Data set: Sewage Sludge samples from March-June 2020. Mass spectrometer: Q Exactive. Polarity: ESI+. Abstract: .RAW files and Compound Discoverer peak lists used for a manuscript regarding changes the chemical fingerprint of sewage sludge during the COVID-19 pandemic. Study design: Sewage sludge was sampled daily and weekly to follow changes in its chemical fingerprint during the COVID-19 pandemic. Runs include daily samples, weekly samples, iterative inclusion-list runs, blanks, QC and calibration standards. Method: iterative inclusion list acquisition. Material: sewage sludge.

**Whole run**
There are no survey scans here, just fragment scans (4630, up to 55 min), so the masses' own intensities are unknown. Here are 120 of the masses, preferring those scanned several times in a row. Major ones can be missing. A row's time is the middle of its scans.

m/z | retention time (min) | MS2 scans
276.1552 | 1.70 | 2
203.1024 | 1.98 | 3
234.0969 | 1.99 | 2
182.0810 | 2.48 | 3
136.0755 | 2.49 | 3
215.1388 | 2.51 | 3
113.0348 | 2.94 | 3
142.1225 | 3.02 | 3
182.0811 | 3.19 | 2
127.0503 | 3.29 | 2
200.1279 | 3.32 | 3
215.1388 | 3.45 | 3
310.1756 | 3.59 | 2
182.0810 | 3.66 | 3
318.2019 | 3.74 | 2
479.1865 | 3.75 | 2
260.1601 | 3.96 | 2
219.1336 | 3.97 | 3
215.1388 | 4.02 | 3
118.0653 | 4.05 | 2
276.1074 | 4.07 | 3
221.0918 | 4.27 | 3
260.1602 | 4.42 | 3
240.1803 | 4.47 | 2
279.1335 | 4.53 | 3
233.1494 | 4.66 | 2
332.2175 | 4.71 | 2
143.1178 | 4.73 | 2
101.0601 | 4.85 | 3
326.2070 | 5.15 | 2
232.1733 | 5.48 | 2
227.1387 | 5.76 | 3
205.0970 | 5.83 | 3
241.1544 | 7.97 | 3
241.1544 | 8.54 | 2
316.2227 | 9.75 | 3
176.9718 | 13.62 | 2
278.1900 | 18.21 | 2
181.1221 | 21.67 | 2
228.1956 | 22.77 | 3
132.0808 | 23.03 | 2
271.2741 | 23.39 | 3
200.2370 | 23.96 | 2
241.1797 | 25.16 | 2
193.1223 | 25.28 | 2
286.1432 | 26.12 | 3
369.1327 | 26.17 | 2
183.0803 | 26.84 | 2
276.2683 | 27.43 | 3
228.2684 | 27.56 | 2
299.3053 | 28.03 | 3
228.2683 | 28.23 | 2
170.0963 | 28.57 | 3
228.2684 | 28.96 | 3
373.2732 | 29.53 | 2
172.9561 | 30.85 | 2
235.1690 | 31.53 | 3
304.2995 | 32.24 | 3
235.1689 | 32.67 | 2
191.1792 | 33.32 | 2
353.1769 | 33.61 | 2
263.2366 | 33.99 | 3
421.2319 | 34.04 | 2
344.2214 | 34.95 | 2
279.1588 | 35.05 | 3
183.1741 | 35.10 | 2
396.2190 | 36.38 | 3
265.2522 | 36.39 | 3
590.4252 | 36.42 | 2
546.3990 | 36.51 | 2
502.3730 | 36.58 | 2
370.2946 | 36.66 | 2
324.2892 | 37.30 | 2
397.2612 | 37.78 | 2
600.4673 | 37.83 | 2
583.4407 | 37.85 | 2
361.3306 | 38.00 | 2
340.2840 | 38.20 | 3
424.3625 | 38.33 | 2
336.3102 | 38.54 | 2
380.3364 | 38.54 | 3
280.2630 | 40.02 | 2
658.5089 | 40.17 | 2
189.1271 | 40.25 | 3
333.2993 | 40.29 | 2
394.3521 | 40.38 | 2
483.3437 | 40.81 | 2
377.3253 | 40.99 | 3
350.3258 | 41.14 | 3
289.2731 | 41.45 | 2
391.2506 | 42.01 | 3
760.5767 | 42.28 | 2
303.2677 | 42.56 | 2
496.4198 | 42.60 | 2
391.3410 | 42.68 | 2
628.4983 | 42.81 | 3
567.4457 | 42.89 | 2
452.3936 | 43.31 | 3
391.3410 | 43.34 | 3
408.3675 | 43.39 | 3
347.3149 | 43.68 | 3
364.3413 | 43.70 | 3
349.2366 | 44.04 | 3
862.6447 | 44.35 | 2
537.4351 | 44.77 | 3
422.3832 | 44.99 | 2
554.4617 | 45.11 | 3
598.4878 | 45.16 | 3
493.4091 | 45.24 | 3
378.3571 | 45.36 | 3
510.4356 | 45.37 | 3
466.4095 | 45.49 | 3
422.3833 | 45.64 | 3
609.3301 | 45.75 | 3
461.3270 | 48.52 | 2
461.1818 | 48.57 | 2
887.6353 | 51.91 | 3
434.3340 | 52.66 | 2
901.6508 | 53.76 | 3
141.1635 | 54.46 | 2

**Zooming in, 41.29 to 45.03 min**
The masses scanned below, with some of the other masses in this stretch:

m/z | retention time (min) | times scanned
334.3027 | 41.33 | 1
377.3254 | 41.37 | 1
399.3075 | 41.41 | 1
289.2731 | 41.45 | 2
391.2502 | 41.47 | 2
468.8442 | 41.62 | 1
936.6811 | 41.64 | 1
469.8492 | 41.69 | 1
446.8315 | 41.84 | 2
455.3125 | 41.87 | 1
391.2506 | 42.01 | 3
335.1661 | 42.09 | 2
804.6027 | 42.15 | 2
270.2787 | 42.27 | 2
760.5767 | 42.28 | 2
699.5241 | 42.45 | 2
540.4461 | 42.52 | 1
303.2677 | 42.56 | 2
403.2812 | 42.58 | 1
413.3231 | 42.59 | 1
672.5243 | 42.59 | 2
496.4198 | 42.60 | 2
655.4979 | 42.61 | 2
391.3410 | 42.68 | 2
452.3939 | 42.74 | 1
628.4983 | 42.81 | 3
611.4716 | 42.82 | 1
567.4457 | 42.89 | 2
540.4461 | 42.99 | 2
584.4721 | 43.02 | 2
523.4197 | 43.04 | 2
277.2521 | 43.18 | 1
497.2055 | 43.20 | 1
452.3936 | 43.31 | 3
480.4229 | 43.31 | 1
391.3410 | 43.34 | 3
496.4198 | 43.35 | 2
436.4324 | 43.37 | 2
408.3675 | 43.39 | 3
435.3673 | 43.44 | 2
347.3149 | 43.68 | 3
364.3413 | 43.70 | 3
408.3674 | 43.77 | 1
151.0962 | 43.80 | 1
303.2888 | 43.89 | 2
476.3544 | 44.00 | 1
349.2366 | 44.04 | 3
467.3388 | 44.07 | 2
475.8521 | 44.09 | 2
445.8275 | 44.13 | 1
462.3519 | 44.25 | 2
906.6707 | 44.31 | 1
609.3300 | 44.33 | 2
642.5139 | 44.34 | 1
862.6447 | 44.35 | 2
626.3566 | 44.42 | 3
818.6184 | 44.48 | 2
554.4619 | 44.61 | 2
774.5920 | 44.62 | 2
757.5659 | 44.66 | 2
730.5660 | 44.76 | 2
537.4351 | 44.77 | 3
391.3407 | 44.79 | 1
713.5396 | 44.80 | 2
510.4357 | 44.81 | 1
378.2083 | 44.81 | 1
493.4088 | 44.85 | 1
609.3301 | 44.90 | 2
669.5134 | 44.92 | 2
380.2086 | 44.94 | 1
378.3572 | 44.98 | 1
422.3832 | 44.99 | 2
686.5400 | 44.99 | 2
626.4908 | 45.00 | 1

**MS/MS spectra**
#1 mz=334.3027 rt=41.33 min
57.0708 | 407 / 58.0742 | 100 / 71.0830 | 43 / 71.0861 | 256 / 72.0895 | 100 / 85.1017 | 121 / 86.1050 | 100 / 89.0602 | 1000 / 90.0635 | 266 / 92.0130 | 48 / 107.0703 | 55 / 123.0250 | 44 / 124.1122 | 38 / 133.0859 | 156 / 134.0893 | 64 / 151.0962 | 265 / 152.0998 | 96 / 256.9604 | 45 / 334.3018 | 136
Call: Tentatively 2-[2-(2-tridecoxyethoxy)ethoxy]ethanol, CCCCCCCCCCCCCOCCOCCOCCO or a related isomer (C19H40O4, [M+H]+). The selected precursor is its M+1 isotope peak.

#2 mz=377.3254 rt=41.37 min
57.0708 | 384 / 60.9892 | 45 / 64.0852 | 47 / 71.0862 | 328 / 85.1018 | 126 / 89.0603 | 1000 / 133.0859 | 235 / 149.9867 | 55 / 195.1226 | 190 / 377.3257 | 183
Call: Tentatively 2-[2-[2-(2-tridecoxyethoxy)ethoxy]ethoxy]ethanol, CCCCCCCCCCCCCOCCOCCOCCOCCO or a related isomer (C21H44O5, [M+H]+).
Peak formulas, by exact mass: 377.3257 C21H45O5+ precursor; 195.1226 C8H19O5+; 85.1018 C6H13+; 71.0862 C5H11+; 57.0708 C4H9+

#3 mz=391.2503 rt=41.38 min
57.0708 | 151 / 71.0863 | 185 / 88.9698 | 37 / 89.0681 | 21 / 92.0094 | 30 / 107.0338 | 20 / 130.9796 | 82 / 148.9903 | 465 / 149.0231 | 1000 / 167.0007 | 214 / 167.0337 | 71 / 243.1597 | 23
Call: Ion formula probably C20H39O5S+. Another ion of the same compound would help confirm this.
Peak formulas, by exact mass: 167.0007 C4H7O5S+; 148.9903 C4H5O4S+; 130.9796 C4H3O3S+; 71.0863 C5H11+; 57.0708 C4H9+

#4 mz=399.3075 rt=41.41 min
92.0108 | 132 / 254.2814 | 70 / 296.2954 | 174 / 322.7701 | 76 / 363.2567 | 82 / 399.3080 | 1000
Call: Appears at about the same time as scan 2, and the two masses fit one molecule, C21H44O5, as [M+H]+ there and [M+Na]+ here. That would make the ion C21H44NaO5+.

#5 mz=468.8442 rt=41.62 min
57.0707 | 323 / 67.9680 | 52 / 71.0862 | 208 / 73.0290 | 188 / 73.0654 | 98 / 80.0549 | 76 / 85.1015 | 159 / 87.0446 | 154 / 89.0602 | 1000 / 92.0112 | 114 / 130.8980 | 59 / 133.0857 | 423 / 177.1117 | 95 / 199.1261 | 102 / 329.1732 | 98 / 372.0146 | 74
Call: Low-mass fragments fit 89.0602 C4H9O2+, 87.0446 C4H7O2+, 85.1015 C6H13+, 73.0654 C4H9O+, 73.0290 C3H5O2+, 71.0862 C5H11+. Commonly read as 89.0602 (polyethylene glycol unit), though other structures fit.

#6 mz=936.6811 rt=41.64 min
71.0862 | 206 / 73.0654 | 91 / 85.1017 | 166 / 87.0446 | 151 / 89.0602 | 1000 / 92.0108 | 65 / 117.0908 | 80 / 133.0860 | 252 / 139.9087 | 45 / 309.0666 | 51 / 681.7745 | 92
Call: Tentatively CCCCCCCCCCCCCCOCCOCCOCCOCCOCCOCCOCCOCCOCCOCCOCCOCCOCCOCCOCCOCCO or a related isomer (C46H94O17, [M+NH4]+).
Peak formulas, by exact mass: 133.0860 C6H13O3+; 117.0908 C6H13O2+; 89.0602 C4H9O2+; 87.0446 C4H7O2+; 85.1017 C6H13+; 73.0654 C4H9O+; 71.0862 C5H11+
Structure candidates for C46H94O17 [M+NH4]+, most likely first: CCCCCCCCCCCCCCOCCOCCOCCOCCOCCOCCOCCOCCOCCOCCOCCOCCOCCOCCOCCOCCO, p=0.41; something else, p=0.59

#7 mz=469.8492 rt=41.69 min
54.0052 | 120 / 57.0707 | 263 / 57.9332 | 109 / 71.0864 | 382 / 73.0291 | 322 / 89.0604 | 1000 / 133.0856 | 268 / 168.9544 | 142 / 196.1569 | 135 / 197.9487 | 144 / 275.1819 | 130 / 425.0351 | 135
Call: Low-mass fragments fit 89.0604 C4H9O2+, 73.0291 C3H5O2+. Commonly read as 89.0604 (polyethylene glycol unit), though other structures fit.

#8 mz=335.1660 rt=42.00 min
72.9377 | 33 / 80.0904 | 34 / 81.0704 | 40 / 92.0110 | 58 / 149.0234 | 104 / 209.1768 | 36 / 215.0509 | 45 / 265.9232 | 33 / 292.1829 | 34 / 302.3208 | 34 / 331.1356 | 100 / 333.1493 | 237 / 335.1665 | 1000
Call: Low-mass fragments fit 149.0234 C8H5O3+, 81.0704 C6H9+. Commonly read as 149.0234 (phthalate), though other structures fit.

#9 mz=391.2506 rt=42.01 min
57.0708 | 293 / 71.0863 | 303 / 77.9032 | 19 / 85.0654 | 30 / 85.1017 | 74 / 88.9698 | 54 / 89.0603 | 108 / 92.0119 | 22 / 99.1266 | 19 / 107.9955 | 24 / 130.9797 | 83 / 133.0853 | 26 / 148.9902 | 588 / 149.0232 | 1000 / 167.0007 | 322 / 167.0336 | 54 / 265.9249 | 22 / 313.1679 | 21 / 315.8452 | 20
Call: Low-mass fragments fit 89.0603 C4H9O2+, 85.1017 C6H13+.

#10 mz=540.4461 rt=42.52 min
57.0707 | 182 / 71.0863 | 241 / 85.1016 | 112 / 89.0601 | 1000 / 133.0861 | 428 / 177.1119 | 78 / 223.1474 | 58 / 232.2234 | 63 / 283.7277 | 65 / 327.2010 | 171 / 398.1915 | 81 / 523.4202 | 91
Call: Tentatively CCCCCCCCCCCCCCOCCOCCOCCOCCOCCOCCOCCO or a related isomer (C28H58O8, [M+NH4]+). Likely class: Organooxygen compounds.
Peak formulas, by exact mass: 85.1016 C6H13+; 71.0863 C5H11+; 57.0707 C4H9+

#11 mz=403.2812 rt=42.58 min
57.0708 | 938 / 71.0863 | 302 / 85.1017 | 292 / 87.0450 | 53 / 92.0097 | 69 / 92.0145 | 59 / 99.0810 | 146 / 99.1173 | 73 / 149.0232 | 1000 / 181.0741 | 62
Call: Low-mass fragments fit 99.1173 C7H15+, 99.0810 C6H11O+, 85.1017 C6H13+.

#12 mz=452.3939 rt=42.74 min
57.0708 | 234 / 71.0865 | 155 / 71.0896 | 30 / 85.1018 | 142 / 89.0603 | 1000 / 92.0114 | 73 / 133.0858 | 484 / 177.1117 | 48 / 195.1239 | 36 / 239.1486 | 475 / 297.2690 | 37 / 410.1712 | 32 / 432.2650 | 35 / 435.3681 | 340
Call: Tentatively CCCCCCCCCCCCCCOCCOCCOCCOCCOCCO or a related isomer (C24H50O6, [M+NH4]+). Likely class: Organooxygen compounds.
Peak formulas, by exact mass: 435.3681 C24H51O6+; 85.1018 C6H13+; 71.0865 C5H11+; 57.0708 C4H9+

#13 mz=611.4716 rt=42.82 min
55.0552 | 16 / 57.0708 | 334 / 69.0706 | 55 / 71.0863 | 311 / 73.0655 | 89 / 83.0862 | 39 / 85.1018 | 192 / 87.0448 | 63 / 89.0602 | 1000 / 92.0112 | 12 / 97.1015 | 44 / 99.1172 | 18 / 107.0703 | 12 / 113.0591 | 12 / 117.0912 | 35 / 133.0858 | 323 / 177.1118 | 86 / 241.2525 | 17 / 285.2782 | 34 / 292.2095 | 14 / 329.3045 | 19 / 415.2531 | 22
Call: Tentatively CCCCCCCCCCCCCCOCCOCCOCCOCCOCCOCCOCCOCCOCCO or a related isomer (C32H66O10, [M+H]+). Likely class: Organooxygen compounds.
Peak formulas, by exact mass: 177.1118 C8H17O4+; 133.0858 C6H13O3+; 97.1015 C7H13+; 89.0602 C4H9O2+; 87.0448 C4H7O2+; 85.1018 C6H13+; 73.0655 C4H9O+; 71.0863 C5H11+; 69.0706 C5H9+; 57.0708 C4H9+

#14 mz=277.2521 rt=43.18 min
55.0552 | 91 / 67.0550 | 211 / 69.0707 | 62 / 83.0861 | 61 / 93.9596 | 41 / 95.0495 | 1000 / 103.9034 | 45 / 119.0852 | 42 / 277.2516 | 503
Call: Tentative formulas, best first: C19H33O+ 0.74. Under C19H33O+: assigned product ions: 119.0852 C9H11+, 95.0495 C6H7O+, 83.0861 C6H11+, 69.0707 C5H9+, 67.0550 C5H7+, 55.0552 C4H7+.

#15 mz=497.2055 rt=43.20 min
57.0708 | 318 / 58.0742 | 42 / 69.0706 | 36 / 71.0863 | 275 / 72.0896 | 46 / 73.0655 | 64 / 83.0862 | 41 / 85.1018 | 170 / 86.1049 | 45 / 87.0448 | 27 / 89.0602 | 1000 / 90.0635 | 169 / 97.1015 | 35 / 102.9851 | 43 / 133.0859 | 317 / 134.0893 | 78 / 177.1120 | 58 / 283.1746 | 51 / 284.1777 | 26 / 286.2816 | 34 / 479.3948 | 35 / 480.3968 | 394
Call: Low-mass fragments fit 133.0859 C6H13O3+, 89.0602 C4H9O2+, 85.1018 C6H13+. Commonly read as 133.0859 (polyethylene glycol unit), 89.0602 (polyethylene glycol unit), though other structures fit.

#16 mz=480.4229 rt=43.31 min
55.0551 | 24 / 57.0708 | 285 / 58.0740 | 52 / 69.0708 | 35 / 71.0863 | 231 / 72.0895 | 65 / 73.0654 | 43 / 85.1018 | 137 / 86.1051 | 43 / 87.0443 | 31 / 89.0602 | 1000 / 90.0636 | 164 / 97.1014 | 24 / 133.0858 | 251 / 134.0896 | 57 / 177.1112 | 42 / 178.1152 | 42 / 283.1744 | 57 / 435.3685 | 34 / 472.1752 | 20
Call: Low-mass fragments fit 89.0602 C4H9O2+, 85.1018 C6H13+. Commonly read as 89.0602 (polyethylene glycol unit), though other structures fit.

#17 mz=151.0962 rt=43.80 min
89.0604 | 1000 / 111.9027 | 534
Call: Ion C6H15O4+, likely [M+H]+ of C6H14O4; structure open. Likely class: Organooxygen compounds. A better scan would help confirm this.
Peak formulas, by exact mass: 89.0604 C4H9O2+
Structure candidates for C6H14O4 [M+H]+, most likely first: Triethylene glycol, OCCOCCOCCO, p=0.35; something else, p=0.65

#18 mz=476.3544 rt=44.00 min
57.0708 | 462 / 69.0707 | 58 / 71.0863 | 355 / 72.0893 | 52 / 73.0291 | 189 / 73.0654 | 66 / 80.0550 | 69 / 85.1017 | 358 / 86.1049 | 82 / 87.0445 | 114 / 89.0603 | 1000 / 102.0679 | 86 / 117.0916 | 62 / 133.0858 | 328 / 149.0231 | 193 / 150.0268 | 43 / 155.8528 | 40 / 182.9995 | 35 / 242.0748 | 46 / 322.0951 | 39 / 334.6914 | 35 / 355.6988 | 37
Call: Low-mass fragments fit 117.0916 C6H13O2+, 89.0603 C4H9O2+, 87.0445 C4H7O2+, 85.1017 C6H13+, 73.0654 C4H9O+. Commonly read as 89.0603 (polyethylene glycol unit), though other structures fit.

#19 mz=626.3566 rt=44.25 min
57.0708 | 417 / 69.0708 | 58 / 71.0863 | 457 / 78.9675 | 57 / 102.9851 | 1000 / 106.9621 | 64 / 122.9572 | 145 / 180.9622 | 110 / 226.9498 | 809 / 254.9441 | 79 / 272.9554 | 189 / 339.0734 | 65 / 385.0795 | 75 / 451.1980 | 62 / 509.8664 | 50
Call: Ion formula probably C30H60NO6S3+.
Peak formulas, by exact mass: 180.9622 C4H5O4S2+; 122.9572 C2H3O2S2+; 106.9621 C2H3OS2+; 102.9851 C3H3O2S+; 78.9675 CH3S2+; 71.0863 C5H11+; 69.0708 C5H9+; 57.0708 C4H9+
Structure candidates for C30H56O6S3 [M+NH4]+, most likely first: CCCCC(CC)COC(=O)CSSC(SCC(=O)OCC(CC)CCCC)C(=O)OCC(CC)CCCC (in silico), p=0.13; something else, p=0.87

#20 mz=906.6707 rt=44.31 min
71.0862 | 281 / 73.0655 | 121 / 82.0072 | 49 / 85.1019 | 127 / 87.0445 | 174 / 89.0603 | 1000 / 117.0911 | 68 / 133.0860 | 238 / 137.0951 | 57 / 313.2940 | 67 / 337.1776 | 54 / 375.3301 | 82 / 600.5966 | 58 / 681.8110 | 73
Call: Tentatively CCCCCCCCCCCCCCCOCCOCCOCCOCCOCCOCCOCCOCCOCCOCCOCCOCCOCCOCCOCCO or a related isomer (C45H92O16, [M+NH4]+).
Peak formulas, by exact mass: 133.0860 C6H13O3+; 117.0911 C6H13O2+; 89.0603 C4H9O2+; 87.0445 C4H7O2+; 85.1019 C6H13+; 73.0655 C4H9O+; 71.0862 C5H11+
Structure candidates for C45H92O16 [M+NH4]+, most likely first: CCCCCCCCCCCCCCCOCCOCCOCCOCCOCCOCCOCCOCCOCCOCCOCCOCCOCCOCCOCCO, p=0.48; something else, p=0.52

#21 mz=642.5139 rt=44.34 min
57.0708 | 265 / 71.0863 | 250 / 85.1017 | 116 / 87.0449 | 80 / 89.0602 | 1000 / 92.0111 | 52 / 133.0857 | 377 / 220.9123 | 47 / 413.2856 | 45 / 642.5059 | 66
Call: Tentatively CCCCCCCCCCCCCCCOCCOCCOCCOCCOCCOCCOCCOCCOCCO or a related isomer (C33H68O10, [M+NH4]+). Likely class: Organooxygen compounds.
Peak formulas, by exact mass: 133.0857 C6H13O3+; 89.0602 C4H9O2+; 87.0449 C4H7O2+; 85.1017 C6H13+; 71.0863 C5H11+; 57.0708 C4H9+
Structure candidates for C33H68O10 [M+NH4]+, most likely first: CCCCCCCCCCCCCCCOCCOCCOCCOCCOCCOCCOCCOCCOCCO, p=0.35; something else, p=0.65

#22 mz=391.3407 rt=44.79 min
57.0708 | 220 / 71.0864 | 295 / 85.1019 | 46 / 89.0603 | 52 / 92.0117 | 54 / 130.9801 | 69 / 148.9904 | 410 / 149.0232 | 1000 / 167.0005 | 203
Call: Ion formula probably C22H47O5+.

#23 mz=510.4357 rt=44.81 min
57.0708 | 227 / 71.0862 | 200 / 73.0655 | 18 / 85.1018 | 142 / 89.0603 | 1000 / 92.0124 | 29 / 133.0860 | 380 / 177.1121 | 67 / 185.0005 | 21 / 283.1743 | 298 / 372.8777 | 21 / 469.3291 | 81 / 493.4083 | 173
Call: Tentatively CCCCCCCCCCCCCCCOCCOCCOCCOCCOCCOCCO or a related isomer (C27H56O7, [M+NH4]+).
Peak formulas, by exact mass: 85.1018 C6H13+; 71.0862 C5H11+; 57.0708 C4H9+

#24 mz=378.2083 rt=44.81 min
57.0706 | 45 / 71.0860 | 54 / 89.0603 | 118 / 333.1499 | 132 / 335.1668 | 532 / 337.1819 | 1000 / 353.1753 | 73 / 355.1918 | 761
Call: Low-mass fragments fit 89.0603 C4H9O2+, 71.0860 C5H11+.

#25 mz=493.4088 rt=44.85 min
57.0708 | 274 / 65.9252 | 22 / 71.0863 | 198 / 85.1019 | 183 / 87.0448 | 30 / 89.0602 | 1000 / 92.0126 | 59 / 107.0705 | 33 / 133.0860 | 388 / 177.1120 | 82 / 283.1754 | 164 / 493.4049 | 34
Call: Elutes with scan 23, and the two masses fit one molecule, C27H56O7, as [M+NH4]+ there and [M+H]+ here. Tentatively CCCCCCCCCCCCCCCOCCOCCOCCOCCOCCOCCO or a related isomer (C27H56O7, [M+H]+). Likely class: Organooxygen compounds.
Peak formulas, by exact mass: 283.1754 C12H27O7+; 85.1019 C6H13+; 71.0863 C5H11+; 57.0708 C4H9+

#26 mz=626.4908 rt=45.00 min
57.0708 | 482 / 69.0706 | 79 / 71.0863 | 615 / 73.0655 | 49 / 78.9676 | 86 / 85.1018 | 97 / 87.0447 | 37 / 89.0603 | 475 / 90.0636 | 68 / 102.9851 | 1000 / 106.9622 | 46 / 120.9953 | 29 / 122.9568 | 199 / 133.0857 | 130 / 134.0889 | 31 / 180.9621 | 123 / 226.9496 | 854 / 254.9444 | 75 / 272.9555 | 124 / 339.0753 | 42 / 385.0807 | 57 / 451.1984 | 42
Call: Ion formula C33H69O10+; adduct and structure open. The selected precursor is its M+1 isotope peak.

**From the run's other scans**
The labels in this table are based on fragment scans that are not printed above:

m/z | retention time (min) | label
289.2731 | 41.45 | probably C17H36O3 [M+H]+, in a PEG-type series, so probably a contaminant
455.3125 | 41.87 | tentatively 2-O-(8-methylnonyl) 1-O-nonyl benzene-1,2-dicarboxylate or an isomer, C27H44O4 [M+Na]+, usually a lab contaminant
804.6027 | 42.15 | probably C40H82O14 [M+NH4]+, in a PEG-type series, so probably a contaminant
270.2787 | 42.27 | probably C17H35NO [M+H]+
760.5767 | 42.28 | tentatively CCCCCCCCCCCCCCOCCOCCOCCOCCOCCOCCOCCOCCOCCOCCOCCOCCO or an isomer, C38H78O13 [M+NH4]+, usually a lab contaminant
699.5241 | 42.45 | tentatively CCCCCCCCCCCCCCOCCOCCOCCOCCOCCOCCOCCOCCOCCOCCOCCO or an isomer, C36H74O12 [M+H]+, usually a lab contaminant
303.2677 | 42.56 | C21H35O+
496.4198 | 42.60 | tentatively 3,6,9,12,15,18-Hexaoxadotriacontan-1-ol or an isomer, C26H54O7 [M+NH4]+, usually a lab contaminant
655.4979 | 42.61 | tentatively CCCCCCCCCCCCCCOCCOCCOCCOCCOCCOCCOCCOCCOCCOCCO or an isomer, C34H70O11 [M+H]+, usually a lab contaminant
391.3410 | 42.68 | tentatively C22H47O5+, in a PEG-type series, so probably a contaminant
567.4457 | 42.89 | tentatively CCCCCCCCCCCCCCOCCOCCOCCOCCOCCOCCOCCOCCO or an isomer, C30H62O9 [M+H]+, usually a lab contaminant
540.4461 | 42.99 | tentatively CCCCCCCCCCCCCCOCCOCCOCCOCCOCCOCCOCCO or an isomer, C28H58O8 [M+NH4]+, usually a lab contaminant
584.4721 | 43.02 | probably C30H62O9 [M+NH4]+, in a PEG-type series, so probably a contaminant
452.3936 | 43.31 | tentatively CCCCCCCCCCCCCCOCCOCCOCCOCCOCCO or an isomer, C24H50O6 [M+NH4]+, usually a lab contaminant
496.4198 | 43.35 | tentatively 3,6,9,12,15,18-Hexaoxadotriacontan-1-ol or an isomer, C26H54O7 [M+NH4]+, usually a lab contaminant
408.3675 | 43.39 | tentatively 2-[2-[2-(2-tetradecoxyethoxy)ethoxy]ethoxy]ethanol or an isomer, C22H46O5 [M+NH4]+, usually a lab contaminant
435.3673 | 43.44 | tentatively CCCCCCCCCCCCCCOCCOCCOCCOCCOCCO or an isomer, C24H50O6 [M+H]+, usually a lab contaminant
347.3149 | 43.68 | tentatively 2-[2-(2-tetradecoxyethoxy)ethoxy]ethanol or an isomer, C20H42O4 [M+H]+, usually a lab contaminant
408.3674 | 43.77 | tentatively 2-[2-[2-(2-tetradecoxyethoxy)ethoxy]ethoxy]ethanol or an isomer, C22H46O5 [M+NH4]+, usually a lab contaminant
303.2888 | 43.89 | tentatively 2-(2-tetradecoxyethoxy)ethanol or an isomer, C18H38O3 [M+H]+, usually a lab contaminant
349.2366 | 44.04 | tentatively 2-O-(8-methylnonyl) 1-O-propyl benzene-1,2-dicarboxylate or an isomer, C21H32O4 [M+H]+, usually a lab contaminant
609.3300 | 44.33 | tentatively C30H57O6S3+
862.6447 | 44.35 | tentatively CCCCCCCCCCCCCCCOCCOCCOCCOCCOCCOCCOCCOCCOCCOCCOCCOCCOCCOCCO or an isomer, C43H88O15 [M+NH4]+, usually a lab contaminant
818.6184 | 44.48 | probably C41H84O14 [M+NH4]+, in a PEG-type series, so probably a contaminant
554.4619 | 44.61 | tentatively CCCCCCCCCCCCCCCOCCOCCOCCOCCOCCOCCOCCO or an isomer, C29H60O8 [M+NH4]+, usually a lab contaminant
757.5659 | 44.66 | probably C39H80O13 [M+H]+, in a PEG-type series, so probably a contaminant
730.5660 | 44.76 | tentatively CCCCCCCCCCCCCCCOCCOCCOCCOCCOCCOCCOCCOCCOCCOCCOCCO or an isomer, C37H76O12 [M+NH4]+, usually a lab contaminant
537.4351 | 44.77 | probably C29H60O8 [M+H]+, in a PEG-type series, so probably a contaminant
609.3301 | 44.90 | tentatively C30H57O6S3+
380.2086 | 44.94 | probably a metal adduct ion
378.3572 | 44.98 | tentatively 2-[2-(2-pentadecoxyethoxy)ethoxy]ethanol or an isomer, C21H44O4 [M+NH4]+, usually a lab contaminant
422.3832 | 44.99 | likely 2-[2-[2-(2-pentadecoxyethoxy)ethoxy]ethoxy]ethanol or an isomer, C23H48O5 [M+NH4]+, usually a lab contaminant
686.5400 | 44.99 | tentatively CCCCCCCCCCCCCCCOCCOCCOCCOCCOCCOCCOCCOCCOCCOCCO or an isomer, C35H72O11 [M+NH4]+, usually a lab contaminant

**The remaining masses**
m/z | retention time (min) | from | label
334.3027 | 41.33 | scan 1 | perhaps an isotope peak of C19H41O4+
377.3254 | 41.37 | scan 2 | tentatively 2-[2-[2-(2-tridecoxyethoxy)ethoxy]ethoxy]ethanol or an isomer, C21H44O5 [M+H]+, usually a lab contaminant
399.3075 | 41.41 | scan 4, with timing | probably [M+Na]+ of the molecule that gives 377.3254 (C21H44O5), usually a lab contaminant
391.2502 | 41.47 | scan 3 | tentatively C20H39O5S+
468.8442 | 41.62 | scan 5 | not assigned
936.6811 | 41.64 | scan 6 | tentatively CCCCCCCCCCCCCCOCCOCCOCCOCCOCCOCCOCCOCCOCCOCCOCCOCCOCCOCCOCCOCCO or an isomer, C46H94O17 [M+NH4]+, usually a lab contaminant
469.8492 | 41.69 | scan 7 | not assigned
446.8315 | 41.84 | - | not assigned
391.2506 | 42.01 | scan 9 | not assigned
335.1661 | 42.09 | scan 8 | not assigned
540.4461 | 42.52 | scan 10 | tentatively CCCCCCCCCCCCCCOCCOCCOCCOCCOCCOCCOCCO or an isomer, C28H58O8 [M+NH4]+, usually a lab contaminant
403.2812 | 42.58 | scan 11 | not assigned
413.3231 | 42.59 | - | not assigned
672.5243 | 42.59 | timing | probably [M+NH4]+ of the molecule that gives 655.4979 (C34H70O11), usually a lab contaminant
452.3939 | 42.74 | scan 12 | tentatively CCCCCCCCCCCCCCOCCOCCOCCOCCOCCO or an isomer, C24H50O6 [M+NH4]+, usually a lab contaminant
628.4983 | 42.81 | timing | probably [M+NH4]+ of the molecule that gives 611.4716 (tentatively CCCCCCCCCCCCCCOCCOCCOCCOCCOCCOCCOCCOCCOCCO or an isomer), usually a lab contaminant
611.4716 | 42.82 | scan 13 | tentatively CCCCCCCCCCCCCCOCCOCCOCCOCCOCCOCCOCCOCCOCCO or an isomer, C32H66O10 [M+H]+, usually a lab contaminant
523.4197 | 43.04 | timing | probably [M+H]+ of the molecule that gives 540.4461 (tentatively CCCCCCCCCCCCCCOCCOCCOCCOCCOCCOCCOCCO or an isomer), usually a lab contaminant
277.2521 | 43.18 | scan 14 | not assigned
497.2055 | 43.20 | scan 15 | not assigned
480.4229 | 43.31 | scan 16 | not assigned
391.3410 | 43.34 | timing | probably [M+H]+ of the molecule that gives 408.3675 (C22H46O5), usually a lab contaminant
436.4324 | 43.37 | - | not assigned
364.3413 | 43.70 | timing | probably [M+NH4]+ of the molecule that gives 347.3149 (tentatively 2-[2-(2-tetradecoxyethoxy)ethoxy]ethanol or an isomer), usually a lab contaminant
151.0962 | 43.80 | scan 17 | probably C6H14O4 [M+H]+
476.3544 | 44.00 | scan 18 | not assigned
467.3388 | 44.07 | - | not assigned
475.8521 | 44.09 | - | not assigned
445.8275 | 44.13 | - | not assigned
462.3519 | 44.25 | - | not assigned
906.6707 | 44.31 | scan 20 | tentatively CCCCCCCCCCCCCCCOCCOCCOCCOCCOCCOCCOCCOCCOCCOCCOCCOCCOCCOCCOCCO or an isomer, C45H92O16 [M+NH4]+, usually a lab contaminant
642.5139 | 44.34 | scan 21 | tentatively CCCCCCCCCCCCCCCOCCOCCOCCOCCOCCOCCOCCOCCOCCO or an isomer, C33H68O10 [M+NH4]+, usually a lab contaminant
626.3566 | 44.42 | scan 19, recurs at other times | tentatively C30H60NO6S3+ (perhaps background, or a peak's tail)
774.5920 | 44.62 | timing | probably [M+NH4]+ of the molecule that gives 757.5659 (C39H80O13), in a PEG-type series, so probably a contaminant
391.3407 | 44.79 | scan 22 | tentatively C22H47O5+, in a PEG-type series, so probably a contaminant
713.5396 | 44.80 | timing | probably [M+H]+ of the molecule that gives 730.5660 (C37H76O12), usually a lab contaminant
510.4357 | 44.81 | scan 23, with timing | probably [M+NH4]+ of the molecule that gives 493.4088 (tentatively CCCCCCCCCCCCCCCOCCOCCOCCOCCOCCOCCO or an isomer), usually a lab contaminant
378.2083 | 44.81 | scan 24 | not assigned
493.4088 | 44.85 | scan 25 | tentatively CCCCCCCCCCCCCCCOCCOCCOCCOCCOCCOCCO or an isomer, C27H56O7 [M+H]+, usually a lab contaminant
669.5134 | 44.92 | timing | probably [M+H]+ of the molecule that gives 686.5400 (C35H72O11), usually a lab contaminant
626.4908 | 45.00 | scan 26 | perhaps an isotope peak of C33H69O10+

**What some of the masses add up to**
- At 41.37 min, 2 masses probably come from one molecule, tentatively 2-[2-[2-(2-tridecoxyethoxy)ethoxy]ethoxy]ethanol or an isomer (C21H44O5), usually a lab contaminant: 377.3254 [M+H]+ and 399.3075 [M+Na]+.
- At 42.61 min, 2 masses probably come from one molecule, tentatively CCCCCCCCCCCCCCOCCOCCOCCOCCOCCOCCOCCOCCOCCOCCO or an isomer (C34H70O11), usually a lab contaminant: 655.4979 [M+H]+ and 672.5243 [M+NH4]+.
- At 42.82 min, 2 masses probably come from one molecule, tentatively CCCCCCCCCCCCCCOCCOCCOCCOCCOCCOCCOCCOCCOCCO or an isomer (C32H66O10), usually a lab contaminant: 611.4716 [M+H]+ and 628.4983 [M+NH4]+.
- At 42.99 min, 2 masses probably come from one molecule, tentatively CCCCCCCCCCCCCCOCCOCCOCCOCCOCCOCCOCCO or an isomer (C28H58O8), usually a lab contaminant: 540.4461 [M+NH4]+ and 523.4197 [M+H]+.
- At 43.39 min, 2 masses probably come from one molecule, tentatively 2-[2-[2-(2-tetradecoxyethoxy)ethoxy]ethoxy]ethanol or an isomer (C22H46O5), usually a lab contaminant: 408.3675 [M+NH4]+ and 391.3410 [M+H]+.
- At 43.68 min, 2 masses probably come from one molecule, tentatively 2-[2-(2-tetradecoxyethoxy)ethoxy]ethanol or an isomer (C20H42O4), usually a lab contaminant: 347.3149 [M+H]+ and 364.3413 [M+NH4]+.
- At 44.66 min, 2 masses probably come from one molecule, C39H80O13, in a PEG-type series, so probably a contaminant: 757.5659 [M+H]+ and 774.5920 [M+NH4]+.
- At 44.76 min, 2 masses probably come from one molecule, tentatively CCCCCCCCCCCCCCCOCCOCCOCCOCCOCCOCCOCCOCCOCCOCCOCCO or an isomer (C37H76O12), usually a lab contaminant: 730.5660 [M+NH4]+ and 713.5396 [M+H]+.
- At 44.85 min, 2 masses probably come from one molecule, tentatively CCCCCCCCCCCCCCCOCCOCCOCCOCCOCCOCCO or an isomer (C27H56O7), usually a lab contaminant: 493.4088 [M+H]+ and 510.4357 [M+NH4]+.
- At 44.99 min, 2 masses probably come from one molecule, tentatively CCCCCCCCCCCCCCCOCCOCCOCCOCCOCCOCCOCCOCCOCCOCCO or an isomer (C35H72O11), usually a lab contaminant: 686.5400 [M+NH4]+ and 669.5134 [M+H]+.